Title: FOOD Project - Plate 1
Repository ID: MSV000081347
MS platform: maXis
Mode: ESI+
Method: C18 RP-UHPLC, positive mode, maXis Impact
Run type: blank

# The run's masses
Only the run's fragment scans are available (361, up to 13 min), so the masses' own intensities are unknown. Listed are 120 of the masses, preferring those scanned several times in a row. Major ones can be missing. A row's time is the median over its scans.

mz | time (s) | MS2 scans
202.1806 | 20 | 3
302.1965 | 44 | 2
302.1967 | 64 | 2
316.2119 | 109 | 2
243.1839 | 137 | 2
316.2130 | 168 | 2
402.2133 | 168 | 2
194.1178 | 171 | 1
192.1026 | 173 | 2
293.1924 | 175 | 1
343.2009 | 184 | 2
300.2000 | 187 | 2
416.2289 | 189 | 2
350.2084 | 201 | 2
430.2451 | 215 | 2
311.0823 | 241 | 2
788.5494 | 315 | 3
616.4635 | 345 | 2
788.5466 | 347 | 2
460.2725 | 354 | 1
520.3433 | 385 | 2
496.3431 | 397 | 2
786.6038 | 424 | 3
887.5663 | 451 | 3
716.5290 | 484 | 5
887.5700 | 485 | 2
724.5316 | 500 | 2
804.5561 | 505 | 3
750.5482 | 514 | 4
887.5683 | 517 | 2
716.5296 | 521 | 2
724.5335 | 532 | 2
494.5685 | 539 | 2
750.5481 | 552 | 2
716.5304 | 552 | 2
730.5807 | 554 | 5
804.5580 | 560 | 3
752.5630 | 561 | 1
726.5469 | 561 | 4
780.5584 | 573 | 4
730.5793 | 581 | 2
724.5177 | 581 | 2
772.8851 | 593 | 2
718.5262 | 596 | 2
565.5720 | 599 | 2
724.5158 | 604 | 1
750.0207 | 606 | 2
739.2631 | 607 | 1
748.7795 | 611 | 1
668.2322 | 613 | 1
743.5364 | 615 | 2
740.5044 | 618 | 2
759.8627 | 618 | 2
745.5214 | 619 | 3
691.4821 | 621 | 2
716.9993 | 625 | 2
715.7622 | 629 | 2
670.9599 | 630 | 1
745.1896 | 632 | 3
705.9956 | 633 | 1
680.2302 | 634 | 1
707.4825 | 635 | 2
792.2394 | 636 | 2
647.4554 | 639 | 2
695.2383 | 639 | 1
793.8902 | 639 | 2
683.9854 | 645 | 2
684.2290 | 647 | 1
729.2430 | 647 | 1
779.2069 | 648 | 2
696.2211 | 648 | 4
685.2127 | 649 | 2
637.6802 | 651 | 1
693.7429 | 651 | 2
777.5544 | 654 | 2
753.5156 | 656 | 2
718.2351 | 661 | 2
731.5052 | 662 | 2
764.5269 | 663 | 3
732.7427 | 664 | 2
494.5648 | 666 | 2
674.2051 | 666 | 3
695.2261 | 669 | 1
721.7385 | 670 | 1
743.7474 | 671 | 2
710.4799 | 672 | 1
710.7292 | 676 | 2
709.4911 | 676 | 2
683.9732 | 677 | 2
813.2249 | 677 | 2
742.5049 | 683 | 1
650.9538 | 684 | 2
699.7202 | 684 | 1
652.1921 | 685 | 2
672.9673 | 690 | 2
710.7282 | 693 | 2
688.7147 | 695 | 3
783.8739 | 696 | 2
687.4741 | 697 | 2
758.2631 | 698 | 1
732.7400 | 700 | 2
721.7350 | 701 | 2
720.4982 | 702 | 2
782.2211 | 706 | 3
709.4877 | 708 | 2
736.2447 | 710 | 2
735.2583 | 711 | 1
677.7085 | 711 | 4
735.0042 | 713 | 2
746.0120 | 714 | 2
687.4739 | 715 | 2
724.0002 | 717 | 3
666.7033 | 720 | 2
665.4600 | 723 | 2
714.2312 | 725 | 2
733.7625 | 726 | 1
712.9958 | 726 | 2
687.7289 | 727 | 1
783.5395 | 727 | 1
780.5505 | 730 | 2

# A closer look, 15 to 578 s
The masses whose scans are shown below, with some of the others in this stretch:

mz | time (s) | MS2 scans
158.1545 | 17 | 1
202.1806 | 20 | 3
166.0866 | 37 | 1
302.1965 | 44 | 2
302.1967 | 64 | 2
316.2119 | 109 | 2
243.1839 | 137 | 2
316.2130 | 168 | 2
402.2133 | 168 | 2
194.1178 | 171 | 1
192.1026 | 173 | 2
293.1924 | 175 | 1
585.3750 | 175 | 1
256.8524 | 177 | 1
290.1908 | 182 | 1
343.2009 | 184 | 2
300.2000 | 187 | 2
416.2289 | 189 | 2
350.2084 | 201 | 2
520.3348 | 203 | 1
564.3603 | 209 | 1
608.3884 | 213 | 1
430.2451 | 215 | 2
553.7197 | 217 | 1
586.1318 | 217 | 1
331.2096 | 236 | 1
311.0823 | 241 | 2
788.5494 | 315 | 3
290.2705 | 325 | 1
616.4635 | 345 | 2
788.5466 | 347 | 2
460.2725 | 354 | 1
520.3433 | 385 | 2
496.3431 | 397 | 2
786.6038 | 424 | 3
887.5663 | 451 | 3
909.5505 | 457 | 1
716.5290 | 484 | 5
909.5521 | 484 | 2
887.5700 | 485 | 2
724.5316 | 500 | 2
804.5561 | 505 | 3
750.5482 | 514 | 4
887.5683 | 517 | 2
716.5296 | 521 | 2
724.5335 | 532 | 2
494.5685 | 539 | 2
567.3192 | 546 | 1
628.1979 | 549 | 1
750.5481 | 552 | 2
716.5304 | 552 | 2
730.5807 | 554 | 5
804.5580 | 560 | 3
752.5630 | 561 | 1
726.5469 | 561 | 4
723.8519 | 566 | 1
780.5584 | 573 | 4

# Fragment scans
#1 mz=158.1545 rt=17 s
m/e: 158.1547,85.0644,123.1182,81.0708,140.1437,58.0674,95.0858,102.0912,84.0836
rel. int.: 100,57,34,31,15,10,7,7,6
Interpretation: Tentatively 2,2,6,6-Tetramethyl-4-piperidinol, CC1(C)CC(O)CC(C)(C)N1 (C9H19NO, [M+H]+).
Annotated peaks:
81.0708 = C6H9+
85.0644 = C5H9O+
95.0858 = C7H11+
102.0912 = C5H12NO+
123.1182 = C9H15+
140.1437 = C9H18N+
158.1547 = C9H20NO+ (precursor)
Structure candidates for C9H19NO [M+H]+, most likely first:
2,2,6,6-Tetramethyl-4-piperidinol, CC1(C)CC(O)CC(C)(C)N1, p=0.54
6-ethyl-2,2-dimethylpiperidin-4-ol, CCC1CC(O)CC(C)(C)N1, p=0.06
5-amino-1,3,3-trimethylcyclohexan-1-ol, CC1(C)CC(N)CC(C)(O)C1, p=0.03
other, p=0.37

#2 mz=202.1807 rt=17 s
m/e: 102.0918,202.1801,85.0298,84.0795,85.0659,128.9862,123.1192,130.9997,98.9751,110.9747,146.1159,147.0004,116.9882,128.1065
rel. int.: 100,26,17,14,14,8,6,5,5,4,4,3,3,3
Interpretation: Tentatively 4-Hydroxy-1-(2-hydroxyethyl)-2,2,6,6-tetramethylpiperidine, CC1(C)CC(O)CC(C)(C)N1CCO (C11H23NO2, [M+H]+). A better scan would help confirm this.
Annotated peaks:
85.0298 = C4H5O2+
85.0659 = C5H9O+
102.0918 = C5H12NO+
202.1801 = C11H24NO2+ (precursor)
Structure candidates for C11H23NO2 [M+H]+, most likely first:
4-Hydroxy-1-(2-hydroxyethyl)-2,2,6,6-tetramethylpiperidine, CC1(C)CC(O)CC(C)(C)N1CCO, p=0.54
1-hydroxy-2,2,6-trimethyl-6-propylpiperidin-4-ol, CCCC1(C)CC(O)CC(C)(C)N1O, p=0.05
1-(2-hydroxyethyl)-2,2,5,5-tetramethylpiperidin-4-ol, CC1(C)CN(CCO)C(C)(C)CC1O, p=0.05
2,2-diethyl-1-hydroxy-6,6-dimethylpiperidin-4-ol, CCC1(CC)CC(O)CC(C)(C)N1O, p=0.03
other, p=0.33

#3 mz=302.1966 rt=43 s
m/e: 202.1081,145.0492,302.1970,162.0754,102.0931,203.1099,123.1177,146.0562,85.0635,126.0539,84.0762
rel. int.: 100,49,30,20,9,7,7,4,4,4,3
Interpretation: Tentative composition C15H28NO5+. A better scan would help confirm this.
Annotated peaks:
123.1177 = C9H15+
202.1081 = C9H16NO4+
302.1970 = C15H28NO5+ (precursor)
Structure candidates for C15H27NO5 [M+H]+, most likely first:
CC1(C)CC(O)CC(C)(C)N1CCOC(=O)CCOC=O, p=0.12
CC1(C)CC(O)CC(C)(C)N1CCOC(=O)CCC(=O)O, p=0.07
other, p=0.81

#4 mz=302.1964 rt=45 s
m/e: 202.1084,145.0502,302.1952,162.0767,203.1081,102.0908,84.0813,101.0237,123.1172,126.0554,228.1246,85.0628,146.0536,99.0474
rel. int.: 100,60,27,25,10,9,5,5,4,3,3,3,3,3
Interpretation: [M+H]+ of C15H27NO5, probably CC1(C)CC(O)CC(C)(C)N1CCOC(=O)CCC(=O)O.
Annotated peaks:
84.0813 = C5H10N+ tetrahydropyridinium (piperidine type)
101.0237 = C4H5O3+ from *C(=O)CCC(=O)O
145.0502 = C6H9O4+ from *CCOC(=O)CCC(=O)O
162.0767 = C6H12NO4+
202.1084 = C9H16NO4+
203.1081 = C13H15O2+
302.1952 = C15H28NO5+ (precursor)
Structure candidates for C15H27NO5 [M+H]+, most likely first:
CC1(C)CC(O)CC(C)(C)N1CCOC(=O)CCC(=O)O, p=0.72
other, p=0.28

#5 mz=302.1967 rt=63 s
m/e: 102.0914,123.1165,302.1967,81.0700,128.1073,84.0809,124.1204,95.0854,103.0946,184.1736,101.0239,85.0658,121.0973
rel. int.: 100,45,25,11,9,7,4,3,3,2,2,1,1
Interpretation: Tentatively CC1(C)CC(OC(=O)CCC(=O)O)CC(C)(C)N1CCO (C15H27NO5, [M+H]+).
Annotated peaks:
81.0700 = C6H9+
84.0809 = C5H10N+
102.0914 = C5H12NO+
123.1165 = C9H15+
128.1073 = C7H14NO+
302.1967 = C15H28NO5+ (precursor)
Structure candidates for C15H27NO5 [M+H]+, most likely first:
CC1(C)CC(OC(=O)CCC(=O)O)CC(C)(C)N1CCO, p=0.66
CC1(C)CC(O)CC(C)(C)N1CCOC(=O)CCC(=O)O, p=0.05
CCON1C(C)(C)CC(OC(=O)CCC(=O)O)CC1(C)C, p=0.04
CC(O)N1C(C)(C)CC(OC(=O)CCC(=O)O)CC1(C)C, p=0.03
other, p=0.22

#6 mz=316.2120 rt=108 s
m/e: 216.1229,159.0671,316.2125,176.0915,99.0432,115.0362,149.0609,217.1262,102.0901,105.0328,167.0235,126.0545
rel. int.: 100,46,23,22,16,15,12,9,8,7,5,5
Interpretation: Tentative composition C16H30NO5+. This spectrum alone may not be enough to confirm it.

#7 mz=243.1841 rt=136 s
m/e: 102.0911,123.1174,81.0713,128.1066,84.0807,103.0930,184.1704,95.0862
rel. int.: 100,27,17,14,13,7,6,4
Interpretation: By mass alone: 123.1174 C9H15+, 84.0807 C5H10N+, 81.0713 C6H9+. No confident formula. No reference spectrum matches.

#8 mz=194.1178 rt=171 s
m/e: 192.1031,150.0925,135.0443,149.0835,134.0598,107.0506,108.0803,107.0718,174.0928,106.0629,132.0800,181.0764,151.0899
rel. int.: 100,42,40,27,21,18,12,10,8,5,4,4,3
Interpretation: Ion C11H16NO2+, likely [M+H]+ of C11H15NO2; structure open.
Annotated peaks:
107.0506 = C7H7O+
134.0598 = C8H8NO+
135.0443 = C8H7O2+
149.0835 = C9H11NO+•
150.0925 = C9H12NO+

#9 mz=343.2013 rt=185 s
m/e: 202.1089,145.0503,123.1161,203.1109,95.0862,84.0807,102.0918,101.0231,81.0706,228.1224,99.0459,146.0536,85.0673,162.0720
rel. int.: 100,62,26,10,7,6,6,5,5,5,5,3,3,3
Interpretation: By mass alone: 95.0862 C7H11+, 84.0807 C5H10N+, 81.0706 C6H9+. No confident formula. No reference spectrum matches.

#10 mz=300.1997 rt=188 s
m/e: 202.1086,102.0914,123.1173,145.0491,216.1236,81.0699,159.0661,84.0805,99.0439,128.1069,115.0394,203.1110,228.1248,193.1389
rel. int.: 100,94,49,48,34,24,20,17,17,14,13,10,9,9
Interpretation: Reads as magnesium adduct ion (MgC12H31NO4Na+).

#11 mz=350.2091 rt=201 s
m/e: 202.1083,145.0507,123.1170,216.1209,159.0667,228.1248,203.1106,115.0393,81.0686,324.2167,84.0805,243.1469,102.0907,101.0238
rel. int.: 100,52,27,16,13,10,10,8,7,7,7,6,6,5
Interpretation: By mass alone: 123.1170 C9H15+, 115.0393 C5H7O3+, 84.0805 C5H10N+. Formula candidates: C16H33NO5P+, score 0.47. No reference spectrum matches.

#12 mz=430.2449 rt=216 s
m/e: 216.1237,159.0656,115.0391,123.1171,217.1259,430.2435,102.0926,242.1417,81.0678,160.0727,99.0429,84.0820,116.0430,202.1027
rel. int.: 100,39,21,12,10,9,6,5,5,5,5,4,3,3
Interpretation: [M+H]+ of C21H35NO8, probably COC(=O)CCC(=O)OCCN1C(C)(C)CC(OC(=O)CCC(=O)OC)CC1(C)C. Likely class: Carboxylic acids and derivatives.
Annotated peaks:
84.0820 = C5H10N+ tetrahydropyridinium (piperidine type)
102.0926 = C5H12NO+
115.0391 = C5H7O3+ from *C(=O)CCC(=O)OC
123.1171 = C9H15+
159.0656 = C7H11O4+ from *CCOC(=O)CCC(=O)OC
216.1237 = C10H18NO4+
242.1417 = C12H20NO4+
430.2435 = C21H36NO8+ (precursor)
Structure candidates for C21H35NO8 [M+H]+, most likely first:
COC(=O)CCC(=O)OCCN1C(C)(C)CC(OC(=O)CCC(=O)OC)CC1(C)C, p=0.78
other, p=0.22

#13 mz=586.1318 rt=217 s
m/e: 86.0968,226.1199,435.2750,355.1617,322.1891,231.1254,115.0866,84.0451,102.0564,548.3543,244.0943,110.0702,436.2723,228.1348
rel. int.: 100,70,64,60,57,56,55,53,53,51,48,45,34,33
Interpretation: By mass alone: 115.0866 C5H11N2O+, 102.0564 C4H8NO2+, 86.0968 C5H12N+, 84.0451 C4H6NO+. Commonly read as 86.0968 (leucine or isoleucine immonium), 84.0451 (glutamate or glutamine fragment), though other structures fit. No confident formula. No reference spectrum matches.

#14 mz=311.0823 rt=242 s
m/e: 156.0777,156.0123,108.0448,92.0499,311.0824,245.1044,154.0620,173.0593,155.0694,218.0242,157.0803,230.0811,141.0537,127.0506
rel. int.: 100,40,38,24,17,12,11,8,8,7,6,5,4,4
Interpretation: [M+H]+ of C12H14N4O4S, probably Sulfadimethoxine, COc1cc(NS(=O)(=O)c2ccc(N)cc2)nc(OC)n1. Likely class: Benzene and substituted derivatives.
Annotated peaks:
92.0499 = C6H6N+ from *c1ccc(N)cc1
108.0448 = C6H6NO+
154.0620 = C6H8N3O2+ from *Nc1cc(OC)nc(OC)n1
156.0123 = C6H6NO2S+ from *S(=O)(=O)c1ccc(N)cc1
156.0777 = C6H10N3O2+ from *Nc1cc(OC)nc(OC)n1
218.0242 = C6H8N3O4S+ from *S(=O)(=O)Nc1cc(OC)nc(OC)n1
245.1044 = C12H13N4O2+
311.0824 = C12H15N4O4S+ (precursor)
Structure candidates for C12H14N4O4S [M+H]+, most likely first:
Sulfadimethoxine, COc1cc(NS(=O)(=O)c2ccc(N)cc2)nc(OC)n1, p=0.79
sulphamoprine, COc1cc(OC)nc(NS(=O)(=O)c2ccc(N)cc2)n1, p=0.09
Sulfadoxine, COc1ncnc(NS(=O)(=O)c2ccc(N)cc2)c1OC, p=0.05
other, p=0.07

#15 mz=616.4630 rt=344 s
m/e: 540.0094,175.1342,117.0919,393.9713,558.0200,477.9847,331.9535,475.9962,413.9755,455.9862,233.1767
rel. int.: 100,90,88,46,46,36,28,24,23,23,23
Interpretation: The ion is C30H66NO11+. Much of the strong signal is not assigned to this ion.

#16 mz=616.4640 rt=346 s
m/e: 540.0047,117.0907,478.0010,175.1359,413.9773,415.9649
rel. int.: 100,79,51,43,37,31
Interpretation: The ion is C30H66NO11+. Much of the strong signal is not assigned to this ion.

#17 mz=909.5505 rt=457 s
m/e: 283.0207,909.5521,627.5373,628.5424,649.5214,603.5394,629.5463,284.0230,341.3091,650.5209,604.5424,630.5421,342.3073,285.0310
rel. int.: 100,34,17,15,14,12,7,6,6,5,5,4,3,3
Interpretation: Tentatively the lipid PI 38:4 (C47H83O13P, [M+Na]+).
Annotated peaks:
283.0207 = C6H13NaO9P+
341.3091 = C21H41O3+
909.5521 = C47H83NaO13P+ (precursor)

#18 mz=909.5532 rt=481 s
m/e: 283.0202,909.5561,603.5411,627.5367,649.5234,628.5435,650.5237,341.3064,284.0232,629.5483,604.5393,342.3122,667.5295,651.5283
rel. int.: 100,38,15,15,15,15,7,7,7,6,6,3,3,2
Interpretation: Tentatively the lipid PI 38:4 (C47H83O13P, [M+Na]+).
Annotated peaks:
283.0202 = C6H13NaO9P+
341.3064 = C21H41O3+
603.5411 = C39H71O4+
909.5561 = C47H83NaO13P+ (precursor)

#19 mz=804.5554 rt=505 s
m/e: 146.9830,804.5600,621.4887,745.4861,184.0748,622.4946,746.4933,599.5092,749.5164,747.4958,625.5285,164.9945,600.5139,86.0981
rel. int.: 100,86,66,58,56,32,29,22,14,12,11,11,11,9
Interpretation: Tentatively the lipid PC 36:4 (C44H80NO8P, [M+Na]+).
Annotated peaks:
146.9830 = C2H5NaO4P+
164.9945 = C2H7NaO5P+
599.5092 = C39H67O4+
745.4861 = C41H71NaO8P+
746.4933 = C41H72NaO8P+•
804.5600 = C44H80NNaO8P+ (precursor)

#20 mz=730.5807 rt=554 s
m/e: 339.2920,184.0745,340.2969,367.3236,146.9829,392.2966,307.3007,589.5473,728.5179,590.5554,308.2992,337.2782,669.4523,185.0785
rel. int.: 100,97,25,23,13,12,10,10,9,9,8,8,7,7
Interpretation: The ion is C41H81NO7P+. Likely class: Glycerophospholipids. A better scan would help confirm this.
Annotated peaks:
184.0745 = C5H15NO4P+
307.3007 = C21H39O+
339.2920 = C21H39O3+
367.3236 = C23H43O3+
590.5554 = C38H72NO3+

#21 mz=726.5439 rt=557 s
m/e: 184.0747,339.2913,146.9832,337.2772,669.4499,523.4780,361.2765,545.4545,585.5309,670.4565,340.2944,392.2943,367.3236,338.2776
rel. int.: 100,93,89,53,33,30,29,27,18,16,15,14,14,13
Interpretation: Tentative composition C41H77NO7P+.
Annotated peaks:
184.0747 = C5H15NO4P+
337.2772 = C21H37O3+
339.2913 = C21H39O3+
361.2765 = C23H37O3+
367.3236 = C23H43O3+
392.2943 = C20H43NO4P+
585.5309 = C39H69O3+

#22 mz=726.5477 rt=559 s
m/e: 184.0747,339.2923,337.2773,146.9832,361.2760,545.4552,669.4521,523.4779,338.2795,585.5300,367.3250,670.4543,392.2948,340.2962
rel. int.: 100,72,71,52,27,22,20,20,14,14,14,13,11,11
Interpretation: Tentative composition C41H77NO7P+.
Annotated peaks:
184.0747 = C5H15NO4P+
337.2773 = C21H37O3+
339.2923 = C21H39O3+
361.2760 = C23H37O3+
585.5300 = C39H69O3+

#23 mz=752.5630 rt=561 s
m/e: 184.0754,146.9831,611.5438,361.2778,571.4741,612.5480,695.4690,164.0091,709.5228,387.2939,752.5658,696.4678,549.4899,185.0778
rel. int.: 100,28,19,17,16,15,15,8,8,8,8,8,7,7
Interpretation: Tentative composition C43H79NO7P+. Likely class: Glycerophospholipids.
Annotated peaks:
184.0754 = C5H15NO4P+
361.2778 = C23H37O3+
549.4899 = C35H65O4+
571.4741 = C37H63O4+
611.5438 = C41H71O3+
612.5480 = C37H75NO3P+
709.5228 = C41H74O7P+
752.5658 = C43H79NO7P+ (precursor)

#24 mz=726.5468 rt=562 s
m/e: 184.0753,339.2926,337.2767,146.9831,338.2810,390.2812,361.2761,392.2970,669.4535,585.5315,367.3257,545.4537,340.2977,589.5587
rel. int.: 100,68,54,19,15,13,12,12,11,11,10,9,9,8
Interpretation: Tentative composition C41H77NO7P+.
Annotated peaks:
184.0753 = C5H15NO4P+
337.2767 = C21H37O3+
339.2926 = C21H39O3+
361.2761 = C23H37O3+
585.5315 = C39H69O3+
589.5587 = C39H73O3+

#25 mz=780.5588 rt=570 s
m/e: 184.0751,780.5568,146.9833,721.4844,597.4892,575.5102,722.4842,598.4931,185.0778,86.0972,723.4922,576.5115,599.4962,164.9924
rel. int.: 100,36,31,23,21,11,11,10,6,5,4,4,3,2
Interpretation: Tentative composition C42H80NNaO8P+. Likely class: Glycerophospholipids.
Annotated peaks:
86.0972 = C5H12N+
146.9833 = C2H5NaO4P+
721.4844 = C39H71NaO8P+
780.5568 = C42H80NNaO8P+ (precursor)

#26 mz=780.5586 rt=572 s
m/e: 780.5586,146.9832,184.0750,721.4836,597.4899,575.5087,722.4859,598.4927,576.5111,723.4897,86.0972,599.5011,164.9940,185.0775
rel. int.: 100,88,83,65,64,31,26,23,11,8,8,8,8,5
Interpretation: Tentative composition C42H80NNaO8P+. Likely class: Glycerophospholipids.
Annotated peaks:
86.0972 = C5H12N+
146.9832 = C2H5NaO4P+
164.9940 = C2H7NaO5P+
575.5087 = C37H67O4+
721.4836 = C39H71NaO8P+
780.5586 = C42H80NNaO8P+ (precursor)

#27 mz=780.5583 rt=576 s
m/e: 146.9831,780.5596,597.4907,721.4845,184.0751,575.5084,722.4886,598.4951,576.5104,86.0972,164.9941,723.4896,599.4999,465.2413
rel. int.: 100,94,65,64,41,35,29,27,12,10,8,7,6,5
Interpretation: Ion C42H80NNaO8P+, likely [M+Na]+ of C42H80NO8P; structure open. Likely class: Glycerophospholipids.
Annotated peaks:
86.0972 = C5H12N+
146.9831 = C2H5NaO4P+
164.9941 = C2H7NaO5P+
465.2413 = C23H39NaO6P+
721.4845 = C39H71NaO8P+
780.5596 = C42H80NNaO8P+ (precursor)

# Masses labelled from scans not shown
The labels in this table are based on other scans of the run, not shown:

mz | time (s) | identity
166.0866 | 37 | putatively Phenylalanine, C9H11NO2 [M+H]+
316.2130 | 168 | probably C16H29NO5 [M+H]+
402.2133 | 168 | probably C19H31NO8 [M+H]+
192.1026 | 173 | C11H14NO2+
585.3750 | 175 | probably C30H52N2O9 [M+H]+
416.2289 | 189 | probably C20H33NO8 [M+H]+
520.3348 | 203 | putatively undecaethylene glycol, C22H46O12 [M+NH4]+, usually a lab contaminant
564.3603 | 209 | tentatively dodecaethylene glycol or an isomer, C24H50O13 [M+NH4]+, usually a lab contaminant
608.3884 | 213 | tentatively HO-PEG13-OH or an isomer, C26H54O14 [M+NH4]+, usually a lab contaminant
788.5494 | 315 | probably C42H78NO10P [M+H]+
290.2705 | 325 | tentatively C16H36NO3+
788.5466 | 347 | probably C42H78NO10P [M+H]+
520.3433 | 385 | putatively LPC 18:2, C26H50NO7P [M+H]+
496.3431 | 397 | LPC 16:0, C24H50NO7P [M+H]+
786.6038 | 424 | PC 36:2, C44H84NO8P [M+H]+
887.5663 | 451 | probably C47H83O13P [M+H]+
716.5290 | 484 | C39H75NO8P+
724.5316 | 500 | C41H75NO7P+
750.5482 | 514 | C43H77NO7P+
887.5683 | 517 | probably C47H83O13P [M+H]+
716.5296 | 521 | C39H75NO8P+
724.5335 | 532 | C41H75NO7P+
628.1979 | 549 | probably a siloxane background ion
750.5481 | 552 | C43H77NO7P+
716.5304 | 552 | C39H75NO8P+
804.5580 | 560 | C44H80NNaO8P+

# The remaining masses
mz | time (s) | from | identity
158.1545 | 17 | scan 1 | tentatively 2,2,6,6-Tetramethyl-4-piperidinol, C9H19NO [M+H]+, usually a lab contaminant
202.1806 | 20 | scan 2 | tentatively 4-Hydroxy-1-(2-hydroxyethyl)-2,2,6,6-tetramethylpiperidine, C11H23NO2 [M+H]+, usually a lab contaminant
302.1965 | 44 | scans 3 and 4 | likely CC1(C)CC(O)CC(C)(C)N1CCOC(=O)CCC(=O)O, C15H27NO5 [M+H]+, usually a lab contaminant
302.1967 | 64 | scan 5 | tentatively CC1(C)CC(OC(=O)CCC(=O)O)CC(C)(C)N1CCO, C15H27NO5 [M+H]+, usually a lab contaminant
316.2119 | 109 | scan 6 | tentatively C16H30NO5+
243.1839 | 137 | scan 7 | unknown
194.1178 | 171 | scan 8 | probably C11H15NO2 [M+H]+
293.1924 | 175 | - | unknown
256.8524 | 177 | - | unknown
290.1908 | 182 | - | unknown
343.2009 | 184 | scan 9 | unknown
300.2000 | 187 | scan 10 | probably a magnesium adduct ion
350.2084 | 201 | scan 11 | unknown
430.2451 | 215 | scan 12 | likely COC(=O)CCC(=O)OCCN1C(C)(C)CC(OC(=O)CCC(=O)OC)CC1(C)C, C21H35NO8 [M+H]+, usually a lab contaminant
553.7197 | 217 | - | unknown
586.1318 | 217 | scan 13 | unknown
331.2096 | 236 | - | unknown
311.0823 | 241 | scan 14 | likely Sulfadimethoxine, C12H14N4O4S [M+H]+, often an added standard
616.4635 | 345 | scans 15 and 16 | probably C30H66NO11+ (the spectrum may be mixed)
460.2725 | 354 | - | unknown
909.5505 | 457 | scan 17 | tentatively PI 38:4, C47H83O13P [M+Na]+
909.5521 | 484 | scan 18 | tentatively PI 38:4, C47H83O13P [M+Na]+
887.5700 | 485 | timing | probably [M+H]+ of the molecule that gives 909.5521 (tentatively PI 38:4)
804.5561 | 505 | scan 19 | tentatively PC 36:4, C44H80NO8P [M+Na]+
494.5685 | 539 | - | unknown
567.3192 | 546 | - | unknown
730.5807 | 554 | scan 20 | probably C41H81NO7P+
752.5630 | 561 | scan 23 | tentatively C43H79NO7P+
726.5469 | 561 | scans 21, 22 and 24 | tentatively C41H77NO7P+
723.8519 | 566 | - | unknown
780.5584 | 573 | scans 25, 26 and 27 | probably C42H80NO8P [M+Na]+

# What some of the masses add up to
- At 484 s, 2 masses probably come from one molecule, tentatively PI 38:4 (C47H83O13P): 909.5521 [M+Na]+ and 887.5700 [M+H]+.